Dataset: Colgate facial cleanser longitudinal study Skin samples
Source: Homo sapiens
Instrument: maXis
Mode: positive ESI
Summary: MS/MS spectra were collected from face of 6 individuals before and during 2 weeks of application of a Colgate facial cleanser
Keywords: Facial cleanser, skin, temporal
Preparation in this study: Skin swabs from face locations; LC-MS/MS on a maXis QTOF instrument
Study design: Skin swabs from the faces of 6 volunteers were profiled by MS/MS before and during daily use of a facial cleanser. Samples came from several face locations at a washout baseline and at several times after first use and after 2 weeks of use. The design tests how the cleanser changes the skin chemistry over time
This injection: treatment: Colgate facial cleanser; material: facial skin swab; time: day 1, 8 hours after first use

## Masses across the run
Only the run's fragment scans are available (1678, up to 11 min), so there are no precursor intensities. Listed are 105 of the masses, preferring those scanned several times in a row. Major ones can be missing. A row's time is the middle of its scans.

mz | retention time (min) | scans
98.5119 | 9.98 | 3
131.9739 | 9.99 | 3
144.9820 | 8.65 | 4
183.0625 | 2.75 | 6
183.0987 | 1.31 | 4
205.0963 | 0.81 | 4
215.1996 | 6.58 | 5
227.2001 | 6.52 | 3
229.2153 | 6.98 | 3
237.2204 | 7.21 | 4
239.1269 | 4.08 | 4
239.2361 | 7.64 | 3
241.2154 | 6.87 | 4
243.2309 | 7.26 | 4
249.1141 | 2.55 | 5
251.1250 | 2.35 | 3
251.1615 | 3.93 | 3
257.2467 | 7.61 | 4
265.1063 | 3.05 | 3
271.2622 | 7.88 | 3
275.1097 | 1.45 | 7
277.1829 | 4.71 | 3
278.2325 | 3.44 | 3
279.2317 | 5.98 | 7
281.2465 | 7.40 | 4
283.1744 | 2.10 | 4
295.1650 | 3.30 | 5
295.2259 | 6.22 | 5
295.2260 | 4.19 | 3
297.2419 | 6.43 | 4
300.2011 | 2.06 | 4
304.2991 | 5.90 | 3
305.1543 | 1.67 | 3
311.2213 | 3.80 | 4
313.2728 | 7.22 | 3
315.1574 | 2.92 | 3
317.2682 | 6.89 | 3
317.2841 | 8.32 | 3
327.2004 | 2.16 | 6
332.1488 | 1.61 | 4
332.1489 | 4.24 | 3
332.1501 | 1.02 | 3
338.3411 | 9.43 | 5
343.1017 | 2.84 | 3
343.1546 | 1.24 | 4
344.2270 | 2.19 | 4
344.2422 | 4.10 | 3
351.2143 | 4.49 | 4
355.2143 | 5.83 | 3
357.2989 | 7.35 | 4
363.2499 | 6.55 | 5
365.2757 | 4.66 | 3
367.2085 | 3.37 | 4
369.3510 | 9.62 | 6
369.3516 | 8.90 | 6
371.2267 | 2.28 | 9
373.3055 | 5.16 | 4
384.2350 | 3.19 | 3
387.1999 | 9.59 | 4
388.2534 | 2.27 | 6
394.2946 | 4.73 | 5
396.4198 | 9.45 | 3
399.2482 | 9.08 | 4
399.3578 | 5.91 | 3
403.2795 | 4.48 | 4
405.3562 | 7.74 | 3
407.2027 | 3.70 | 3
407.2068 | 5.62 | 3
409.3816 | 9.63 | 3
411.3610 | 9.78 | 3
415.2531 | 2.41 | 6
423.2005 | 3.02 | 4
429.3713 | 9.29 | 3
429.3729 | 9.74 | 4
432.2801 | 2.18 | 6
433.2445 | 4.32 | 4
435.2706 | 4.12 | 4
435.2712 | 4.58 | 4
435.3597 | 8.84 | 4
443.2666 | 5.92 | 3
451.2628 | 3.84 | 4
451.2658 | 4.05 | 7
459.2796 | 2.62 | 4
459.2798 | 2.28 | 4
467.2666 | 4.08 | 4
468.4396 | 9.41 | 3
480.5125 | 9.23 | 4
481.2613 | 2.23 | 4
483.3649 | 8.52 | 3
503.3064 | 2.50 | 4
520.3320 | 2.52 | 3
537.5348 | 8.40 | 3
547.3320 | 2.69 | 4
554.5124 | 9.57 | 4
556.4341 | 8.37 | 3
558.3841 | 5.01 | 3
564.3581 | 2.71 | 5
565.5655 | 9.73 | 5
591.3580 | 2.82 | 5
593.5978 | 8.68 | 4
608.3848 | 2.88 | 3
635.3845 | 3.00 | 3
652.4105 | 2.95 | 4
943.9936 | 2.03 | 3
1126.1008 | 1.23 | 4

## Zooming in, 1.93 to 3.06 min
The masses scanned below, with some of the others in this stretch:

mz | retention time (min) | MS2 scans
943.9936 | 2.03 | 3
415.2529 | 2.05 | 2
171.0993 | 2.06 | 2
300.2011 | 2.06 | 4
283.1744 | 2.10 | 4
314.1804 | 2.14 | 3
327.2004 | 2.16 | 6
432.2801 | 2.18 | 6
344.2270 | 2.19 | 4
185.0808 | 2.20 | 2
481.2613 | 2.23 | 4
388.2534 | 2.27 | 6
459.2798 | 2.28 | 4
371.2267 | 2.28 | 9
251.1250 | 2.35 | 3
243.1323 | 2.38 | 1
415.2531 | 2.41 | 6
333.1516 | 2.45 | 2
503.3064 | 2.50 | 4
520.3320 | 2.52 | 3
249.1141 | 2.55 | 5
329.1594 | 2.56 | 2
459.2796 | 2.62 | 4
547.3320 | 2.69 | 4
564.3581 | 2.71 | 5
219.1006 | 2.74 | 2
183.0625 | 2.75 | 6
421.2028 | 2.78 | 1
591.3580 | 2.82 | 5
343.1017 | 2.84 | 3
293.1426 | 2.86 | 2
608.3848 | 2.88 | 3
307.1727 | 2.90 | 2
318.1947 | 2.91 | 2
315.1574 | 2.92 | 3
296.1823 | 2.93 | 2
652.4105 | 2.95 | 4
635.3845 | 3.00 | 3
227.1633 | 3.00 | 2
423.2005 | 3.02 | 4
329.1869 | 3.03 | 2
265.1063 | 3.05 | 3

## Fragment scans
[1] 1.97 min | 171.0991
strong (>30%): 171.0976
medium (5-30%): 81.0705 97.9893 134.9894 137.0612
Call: Ion formula probably C7H16NaO3+. A better scan would help confirm this.

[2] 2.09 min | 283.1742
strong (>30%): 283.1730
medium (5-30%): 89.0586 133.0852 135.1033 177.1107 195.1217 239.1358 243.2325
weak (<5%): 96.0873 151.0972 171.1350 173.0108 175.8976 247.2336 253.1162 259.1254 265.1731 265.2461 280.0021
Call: The ion is C12H27O7+. Likely class: Organooxygen compounds. May be an in-source fragment.
Fragment ions:
  89.0586: C4H9O2+
  133.0852: C6H13O3+
  151.0972: C6H15O4+
  177.1107: C8H17O4+
  195.1217: C8H19O5+ loss of C4H8O2
  283.1730: C12H27O7+ precursor

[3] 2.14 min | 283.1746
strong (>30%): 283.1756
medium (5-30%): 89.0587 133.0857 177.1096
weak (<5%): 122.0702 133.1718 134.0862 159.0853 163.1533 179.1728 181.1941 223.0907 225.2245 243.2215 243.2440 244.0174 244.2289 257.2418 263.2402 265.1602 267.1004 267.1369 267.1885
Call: The ion is C12H27O7+. May be an in-source fragment.

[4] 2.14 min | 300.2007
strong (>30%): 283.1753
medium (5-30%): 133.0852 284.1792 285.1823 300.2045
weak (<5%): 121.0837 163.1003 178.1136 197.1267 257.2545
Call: Ion formula probably C12H30NO7+. Another ion of the same compound would help confirm this.
Fragment ions:
  133.0852: C6H13O3+
  283.1753: C12H27O7+ loss of NH3
  300.2045: C12H30NO7+ precursor

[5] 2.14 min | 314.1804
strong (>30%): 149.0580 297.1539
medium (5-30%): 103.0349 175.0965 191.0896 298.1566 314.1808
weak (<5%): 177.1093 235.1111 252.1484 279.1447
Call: C12H28NO8+; most likely C12H24O8 as [M+NH4]+. No structure assigned. A better scan would help confirm this.
Fragment ions:
  279.1447: C12H23O7+ loss of H2O + NH3
  297.1539: C12H25O8+ loss of NH3
  314.1808: C12H28NO8+ precursor

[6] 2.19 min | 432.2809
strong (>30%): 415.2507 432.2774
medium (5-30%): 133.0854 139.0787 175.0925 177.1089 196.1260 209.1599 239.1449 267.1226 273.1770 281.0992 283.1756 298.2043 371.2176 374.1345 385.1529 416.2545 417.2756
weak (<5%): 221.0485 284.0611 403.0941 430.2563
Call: Ion formula probably C18H42NO10+. Another ion of the same compound would help confirm this.
Fragment ions:
  133.0854: C6H13O3+
  283.1756: C12H27O7+
  415.2507: C18H39O10+ loss of NH3
  432.2774: C18H42NO10+ precursor

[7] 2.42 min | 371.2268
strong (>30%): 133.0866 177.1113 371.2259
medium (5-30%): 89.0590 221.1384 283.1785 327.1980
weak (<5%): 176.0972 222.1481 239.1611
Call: The ion is C16H35O9+. Likely class: Organooxygen compounds. May be an in-source fragment.
Fragment ions:
  89.0590: C4H9O2+
  133.0866: C6H13O3+
  177.1113: C8H17O4+
  221.1384: C10H21O5+
  371.2259: C16H35O9+ precursor

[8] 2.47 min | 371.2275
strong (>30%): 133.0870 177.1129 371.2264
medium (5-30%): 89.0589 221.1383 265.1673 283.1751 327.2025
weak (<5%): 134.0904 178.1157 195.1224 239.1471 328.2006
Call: The ion is C16H35O9+. Likely class: Organooxygen compounds. May be an in-source fragment.
Fragment ions:
  89.0589: C4H9O2+
  133.0870: C6H13O3+
  177.1129: C8H17O4+
  195.1224: C8H19O5+
  221.1383: C10H21O5+
  239.1471: C10H23O6+
  283.1751: C12H27O7+ loss of C4H8O2
  327.2025: C14H31O8+ loss of C2H4O

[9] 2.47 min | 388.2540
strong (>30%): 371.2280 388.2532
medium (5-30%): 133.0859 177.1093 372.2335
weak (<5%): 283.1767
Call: Likely Octaethylene glycol, OCCOCCOCCOCCOCCOCCOCCOCCO (C16H34O9, [M+NH4]+). Likely class: Organooxygen compounds.
Fragment ions:
  133.0859: C6H13O3+ (piece *CCOCCOCCO)
  371.2280: C16H35O9+ loss of NH3
  388.2532: C16H38NO9+ precursor
Ranked candidates for C16H34O9 [M+NH4]+:
  Octaethylene glycol, OCCOCCOCCOCCOCCOCCOCCOCCO 89%
  none of these 11%

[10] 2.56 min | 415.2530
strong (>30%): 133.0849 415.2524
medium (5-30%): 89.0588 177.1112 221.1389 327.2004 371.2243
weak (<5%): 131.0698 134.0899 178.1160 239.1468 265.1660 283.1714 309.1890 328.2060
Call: The ion is C18H39O10+. Likely class: Organooxygen compounds. May be an in-source fragment.
Fragment ions:
  89.0588: C4H9O2+
  131.0698: C6H11O3+
  133.0849: C6H13O3+
  177.1112: C8H17O4+
  221.1389: C10H21O5+
  239.1468: C10H23O6+
  265.1660: C12H25O6+
  309.1890: C14H29O7+
  327.2004: C14H31O8+ loss of C4H8O2
  371.2243: C16H35O9+ loss of C2H4O
  415.2524: C18H39O10+ precursor

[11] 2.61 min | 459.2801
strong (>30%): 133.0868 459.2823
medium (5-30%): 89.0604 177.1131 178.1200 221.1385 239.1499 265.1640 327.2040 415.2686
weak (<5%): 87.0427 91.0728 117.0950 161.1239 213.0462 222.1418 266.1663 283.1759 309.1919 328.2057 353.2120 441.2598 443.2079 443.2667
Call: Formula C20H42O11, ion [M+H]+. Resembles decaethylene glycol (OCCOCCOCCOCCOCCOCCOCCOCCOCCOCCO) but not peak for peak; possibly an isomer. Belongs to Organic oxygen compounds / Organooxygen compounds.
Fragment ions:
  87.0427: C4H7O2+
  89.0604: C4H9O2+
  133.0868: C6H13O3+
  177.1131: C8H17O4+
  221.1385: C10H21O5+
  239.1499: C10H23O6+
  265.1640: C12H25O6+
  283.1759: C12H27O7+
  309.1919: C14H29O7+
  459.2823: C20H43O11+ precursor

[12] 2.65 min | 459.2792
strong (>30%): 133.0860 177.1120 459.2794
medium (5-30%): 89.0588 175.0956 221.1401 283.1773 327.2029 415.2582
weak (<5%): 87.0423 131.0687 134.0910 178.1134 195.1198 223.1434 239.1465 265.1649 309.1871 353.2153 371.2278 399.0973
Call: [M+H]+ of decaethylene glycol (C20H42O11); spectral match. OCCOCCOCCOCCOCCOCCOCCOCCOCCOCCO. Belongs to Organooxygen compounds.
Fragment ions:
  89.0588: C4H9O2+ (piece *CCOCCO)
  131.0687: C6H11O3+
  133.0860: C6H13O3+ (piece *CCOCCOCCO)
  175.0956: C8H15O4+
  177.1120: C8H17O4+ (piece *CCOCCOCCOCCO)
  265.1649: C12H25O6+ (piece *CCOCCOCCOCCOCCOCCO)
  327.2029: C14H31O8+ (piece *OCCOCCOCCOCCOCCOCCOCCO)
  353.2153: C16H33O8+ (piece *CCOCCOCCOCCOCCOCCOCCOCCO)
  371.2278: C16H35O9+ (piece *OCCOCCOCCOCCOCCOCCOCCOCCO)
  459.2794: C20H43O11+ precursor

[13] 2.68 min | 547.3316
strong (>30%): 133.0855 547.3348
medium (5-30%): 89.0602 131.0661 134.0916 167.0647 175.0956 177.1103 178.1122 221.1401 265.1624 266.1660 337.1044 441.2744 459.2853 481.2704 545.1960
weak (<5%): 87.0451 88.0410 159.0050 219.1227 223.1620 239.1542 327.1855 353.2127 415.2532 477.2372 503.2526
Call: Likely dodecaethylene glycol, OCCOCCOCCOCCOCCOCCOCCOCCOCCOCCOCCOCCO (C24H50O13, [M+H]+). A better scan would help confirm this.
Fragment ions:
  87.0451: C4H7O2+
  89.0602: C4H9O2+ (piece *CCOCCO)
  133.0855: C6H13O3+ (piece *CCOCCOCCO)
  175.0956: C8H15O4+
  219.1227: C10H19O5+
  265.1624: C12H25O6+ (piece *CCOCCOCCOCCOCCOCCO)
  415.2532: C18H39O10+ (piece *OCCOCCOCCOCCOCCOCCOCCOCCOCCO)
  547.3348: C24H51O13+ precursor
Ranked candidates for C24H50O13 [M+H]+:
  dodecaethylene glycol, OCCOCCOCCOCCOCCOCCOCCOCCOCCOCCOCCOCCO 74%
  OCCOCCOCCOCCOCCOCCCCOCCOCCOCCOCCOCCOO 12%
  COC(COCCOCCOCCOCCOCCOCCOCCOCCOCCOCCO)OC 4%
  none of these 10%

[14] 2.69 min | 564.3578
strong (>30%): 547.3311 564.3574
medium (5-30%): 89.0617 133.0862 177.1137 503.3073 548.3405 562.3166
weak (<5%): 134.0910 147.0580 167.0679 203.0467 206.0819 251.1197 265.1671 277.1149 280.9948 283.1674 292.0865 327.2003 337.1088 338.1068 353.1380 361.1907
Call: Elutes with scan 13, and the two masses fit one molecule, C24H50O13, as [M+H]+ there and [M+NH4]+ here. That would make the ion C24H54NO13+.
Fragment ions:
  133.0862: C6H13O3+
  206.0819: C11H12NO3+
  283.1674: C19H23O2+
  292.0865: C7H18NO11+
  327.2003: C14H31O8+
  503.3073: C22H47O12+ loss of C2H7NO
  547.3311: C24H51O13+ loss of NH3
  564.3574: C24H54NO13+ precursor

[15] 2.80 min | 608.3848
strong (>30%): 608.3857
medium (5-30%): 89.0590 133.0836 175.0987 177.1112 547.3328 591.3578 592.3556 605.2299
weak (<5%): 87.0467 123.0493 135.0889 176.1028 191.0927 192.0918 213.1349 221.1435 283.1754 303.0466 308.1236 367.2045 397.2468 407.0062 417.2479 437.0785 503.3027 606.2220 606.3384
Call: The ion is C26H58NO14+. Likely class: Organooxygen compounds.
Fragment ions:
  89.0590: C4H9O2+
  177.1112: C8H17O4+
  283.1754: C12H27O7+
  503.3027: C22H47O12+
  547.3328: C24H51O13+ loss of C2H7NO
  591.3578: C26H55O14+ loss of NH3
  592.3556: C25H54NO14+ loss of CH4
  608.3857: C26H58NO14+ precursor

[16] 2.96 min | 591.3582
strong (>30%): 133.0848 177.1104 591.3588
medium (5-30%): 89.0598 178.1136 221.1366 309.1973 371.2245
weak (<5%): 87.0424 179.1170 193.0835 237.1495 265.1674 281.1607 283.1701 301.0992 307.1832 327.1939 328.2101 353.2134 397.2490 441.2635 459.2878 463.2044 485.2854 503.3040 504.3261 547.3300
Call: Likely HO-PEG13-OH, OCCOCCOCCOCCOCCOCCOCCOCCOCCOCCOCCOCCOCCO (C26H54O14, [M+H]+). Likely class: Organooxygen compounds.
Fragment ions:
  89.0598: C4H9O2+ (piece *CCOCCO)
  133.0848: C6H13O3+ (piece *CCOCCOCCO)
  177.1104: C8H17O4+ (piece *CCOCCOCCOCCO)
  221.1366: C10H21O5+ (piece *CCOCCOCCOCCOCCO)
  237.1495: C14H21O3+
  281.1607: C12H25O7+ (piece *OCCOCCOCCOCCOCCOCCO)
  283.1701: C19H23O2+
  371.2245: C16H35O9+ (piece *OCCOCCOCCOCCOCCOCCOCCOCCO)
  463.2044: C17H35O14+
  503.3040: C22H47O12+ (piece *OCCOCCOCCOCCOCCOCCOCCOCCOCCOCCOCCO)
  547.3300: C24H51O13+ loss of C2H4O
  591.3588: C26H55O14+ precursor
Ranked candidates for C26H54O14 [M+H]+:
  HO-PEG13-OH, OCCOCCOCCOCCOCCOCCOCCOCCOCCOCCOCCOCCOCCO 86%
  none of these 14%

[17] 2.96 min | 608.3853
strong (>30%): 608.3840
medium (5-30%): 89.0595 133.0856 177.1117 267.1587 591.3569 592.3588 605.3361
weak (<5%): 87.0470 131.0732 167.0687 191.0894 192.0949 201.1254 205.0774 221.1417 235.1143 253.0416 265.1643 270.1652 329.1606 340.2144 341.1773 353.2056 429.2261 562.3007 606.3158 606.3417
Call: Elutes with scan 16, and the two masses fit one molecule, C26H54O14, as [M+H]+ there and [M+NH4]+ here. Best structure, with high confidence: HO-PEG13-OH, OCCOCCOCCOCCOCCOCCOCCOCCOCCOCCOCCOCCOCCO (C26H54O14, [M+NH4]+). Likely class: Organooxygen compounds.
Fragment ions:
  89.0595: C4H9O2+ (piece *CCOCCO)
  133.0856: C6H13O3+ (piece *CCOCCOCCO)
  167.0687: C9H11O3+
  177.1117: C8H17O4+ (piece *CCOCCOCCOCCO)
  201.1254: C14H17O+
  265.1643: C12H25O6+ (piece *CCOCCOCCOCCOCCOCCO)
  267.1587: C15H23O4+
  329.1606: C16H25O7+
  591.3569: C26H55O14+ loss of NH3
  608.3840: C26H58NO14+ precursor
Ranked candidates for C26H54O14 [M+NH4]+:
  HO-PEG13-OH, OCCOCCOCCOCCOCCOCCOCCOCCOCCOCCOCCOCCOCCO 100%
  none of these 0%

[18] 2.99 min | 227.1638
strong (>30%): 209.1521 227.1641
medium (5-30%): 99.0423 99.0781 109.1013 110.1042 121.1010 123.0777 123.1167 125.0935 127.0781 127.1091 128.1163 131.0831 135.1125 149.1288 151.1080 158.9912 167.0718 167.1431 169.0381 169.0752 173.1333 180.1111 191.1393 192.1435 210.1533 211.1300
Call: C13H23O3+; most likely C13H22O3 as [M+H]+. No structure assigned.

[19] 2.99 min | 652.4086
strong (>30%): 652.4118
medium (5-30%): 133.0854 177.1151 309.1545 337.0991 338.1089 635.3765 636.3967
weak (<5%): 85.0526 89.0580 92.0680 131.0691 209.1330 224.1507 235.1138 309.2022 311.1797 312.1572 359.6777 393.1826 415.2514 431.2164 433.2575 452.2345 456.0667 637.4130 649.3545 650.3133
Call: Ion formula probably C28H62NO15+.

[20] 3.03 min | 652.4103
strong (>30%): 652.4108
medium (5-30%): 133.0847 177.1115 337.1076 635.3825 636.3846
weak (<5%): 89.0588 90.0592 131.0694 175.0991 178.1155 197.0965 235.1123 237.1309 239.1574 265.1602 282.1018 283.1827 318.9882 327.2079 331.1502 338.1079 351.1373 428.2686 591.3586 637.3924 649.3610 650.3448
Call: The ion is C28H62NO15+.
Fragment ions:
  89.0588: C4H9O2+
  131.0694: C6H11O3+
  133.0847: C6H13O3+
  177.1115: C8H17O4+
  197.0965: C14H13O+
  235.1123: C17H15O+
  237.1309: C10H21O6+
  265.1602: C19H21O+
  327.2079: C25H27+
  338.1079: C12H20NO10+
  591.3586: C26H55O14+ loss of C2H7NO
  635.3825: C28H59O15+ loss of NH3
  652.4108: C28H62NO15+ precursor

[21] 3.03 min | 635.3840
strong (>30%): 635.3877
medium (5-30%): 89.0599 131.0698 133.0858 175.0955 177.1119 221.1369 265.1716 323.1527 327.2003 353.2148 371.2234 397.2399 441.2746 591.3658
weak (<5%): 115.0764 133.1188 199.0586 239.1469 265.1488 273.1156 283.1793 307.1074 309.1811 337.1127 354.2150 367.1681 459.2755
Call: Likely HO-PEG14-OH, OCCOCCOCCOCCOCCOCCOCCOCCOCCOCCOCCOCCOCCOCCO (C28H58O15, [M+H]+). Likely class: Organooxygen compounds.
Fragment ions:
  89.0599: C4H9O2+ (piece *CCOCCO)
  115.0764: C6H11O2+
  131.0698: C6H11O3+
  133.0858: C6H13O3+ (piece *CCOCCOCCO)
  175.0955: C8H15O4+
  177.1119: C8H17O4+ (piece *CCOCCOCCOCCO)
  199.0586: C9H11O5+
  221.1369: C10H21O5+ (piece *CCOCCOCCOCCOCCO)
  239.1469: C10H23O6+ (piece *OCCOCCOCCOCCOCCO)
  273.1156: C9H21O9+
  327.2003: C14H31O8+ (piece *OCCOCCOCCOCCOCCOCCOCCO)
  337.1127: C13H21O10+
  353.2148: C16H33O8+ (piece *CCOCCOCCOCCOCCOCCOCCOCCO)
  397.2399: C18H37O9+ (piece *CCOCCOCCOCCOCCOCCOCCOCCOCCO)
  459.2755: C20H43O11+ (piece *OCCOCCOCCOCCOCCOCCOCCOCCOCCOCCO)
  635.3877: C28H59O15+ precursor
Ranked candidates for C28H58O15 [M+H]+:
  HO-PEG14-OH, OCCOCCOCCOCCOCCOCCOCCOCCOCCOCCOCCOCCOCCOCCO 83%
  none of these 17%

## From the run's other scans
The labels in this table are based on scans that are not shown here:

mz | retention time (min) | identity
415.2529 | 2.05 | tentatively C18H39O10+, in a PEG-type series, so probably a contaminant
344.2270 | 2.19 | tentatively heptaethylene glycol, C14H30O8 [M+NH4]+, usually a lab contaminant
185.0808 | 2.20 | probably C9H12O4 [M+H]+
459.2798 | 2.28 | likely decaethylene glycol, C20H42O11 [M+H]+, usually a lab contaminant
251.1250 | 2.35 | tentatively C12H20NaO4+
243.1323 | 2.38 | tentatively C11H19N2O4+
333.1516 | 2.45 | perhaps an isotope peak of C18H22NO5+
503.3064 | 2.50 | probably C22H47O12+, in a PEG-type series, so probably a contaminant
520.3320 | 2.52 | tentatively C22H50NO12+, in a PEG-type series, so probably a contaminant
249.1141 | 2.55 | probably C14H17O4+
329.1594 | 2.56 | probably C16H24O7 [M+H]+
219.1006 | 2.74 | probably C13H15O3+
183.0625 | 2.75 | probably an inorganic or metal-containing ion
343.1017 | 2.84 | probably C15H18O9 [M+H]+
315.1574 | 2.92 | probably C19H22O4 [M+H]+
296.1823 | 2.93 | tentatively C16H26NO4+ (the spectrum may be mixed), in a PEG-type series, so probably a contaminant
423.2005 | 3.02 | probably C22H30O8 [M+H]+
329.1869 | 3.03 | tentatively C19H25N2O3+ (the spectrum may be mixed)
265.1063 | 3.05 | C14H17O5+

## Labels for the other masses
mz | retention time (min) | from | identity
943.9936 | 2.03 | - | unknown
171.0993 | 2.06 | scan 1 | tentatively C7H16NaO3+
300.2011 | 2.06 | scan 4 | tentatively C12H30NO7+
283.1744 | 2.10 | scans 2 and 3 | C12H27O7+, in a PEG-type series, so probably a contaminant
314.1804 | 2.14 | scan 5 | probably C12H24O8 [M+NH4]+
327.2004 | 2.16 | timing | probably [M+H]+ of the molecule that gives 344.2270 (tentatively heptaethylene glycol), usually a lab contaminant
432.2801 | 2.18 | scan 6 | tentatively C18H42NO10+
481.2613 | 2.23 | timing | probably [M+Na]+ of the molecule that gives 459.2798 (likely decaethylene glycol), usually a lab contaminant
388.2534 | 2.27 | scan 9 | likely Octaethylene glycol, C16H34O9 [M+NH4]+, usually a lab contaminant
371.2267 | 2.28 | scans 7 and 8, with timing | probably [M+H]+ of the molecule that gives 388.2534 (likely Octaethylene glycol), usually a lab contaminant
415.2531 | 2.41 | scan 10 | C18H39O10+, in a PEG-type series, so probably a contaminant
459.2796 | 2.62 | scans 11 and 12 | putatively decaethylene glycol, C20H42O11 [M+H]+, usually a lab contaminant
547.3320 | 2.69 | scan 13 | likely dodecaethylene glycol, C24H50O13 [M+H]+, usually a lab contaminant
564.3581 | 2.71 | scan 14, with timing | probably [M+NH4]+ of the molecule that gives 547.3320 (likely dodecaethylene glycol), usually a lab contaminant
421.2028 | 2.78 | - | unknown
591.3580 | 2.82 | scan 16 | likely HO-PEG13-OH, C26H54O14 [M+H]+, usually a lab contaminant
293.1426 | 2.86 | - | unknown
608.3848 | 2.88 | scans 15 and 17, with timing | probably [M+NH4]+ of the molecule that gives 591.3580 (likely HO-PEG13-OH), usually a lab contaminant
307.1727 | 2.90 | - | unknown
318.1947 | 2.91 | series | probably an ethoxylated polymer, one of a series with steps of C2H4O
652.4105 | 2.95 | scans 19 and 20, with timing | probably [M+NH4]+ of the molecule that gives 635.3845 (likely HO-PEG14-OH), usually a lab contaminant
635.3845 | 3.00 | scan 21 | likely HO-PEG14-OH, C28H58O15 [M+H]+, usually a lab contaminant
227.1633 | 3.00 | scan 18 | probably C13H22O3 [M+H]+

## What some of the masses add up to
- At 2.19 min, 2 masses probably come from one molecule, tentatively heptaethylene glycol (C14H30O8), usually a lab contaminant: 344.2270 [M+NH4]+ and 327.2004 [M+H]+.
- At 2.27 min, 2 masses probably come from one molecule, likely Octaethylene glycol (C16H34O9), usually a lab contaminant: 388.2534 [M+NH4]+ and 371.2267 [M+H]+.
- At 2.28 min, 2 masses probably come from one molecule, likely decaethylene glycol (C20H42O11), usually a lab contaminant: 459.2798 [M+H]+ and 481.2613 [M+Na]+.
- At 2.69 min, 2 masses probably come from one molecule, likely dodecaethylene glycol (C24H50O13), usually a lab contaminant: 547.3320 [M+H]+ and 564.3581 [M+NH4]+.
- At 2.82 min, 2 masses probably come from one molecule, likely HO-PEG13-OH (C26H54O14), usually a lab contaminant: 591.3580 [M+H]+ and 608.3848 [M+NH4]+.
- At 3.00 min, 2 masses probably come from one molecule, likely HO-PEG14-OH (C28H58O15), usually a lab contaminant: 635.3845 [M+H]+ and 652.4105 [M+NH4]+.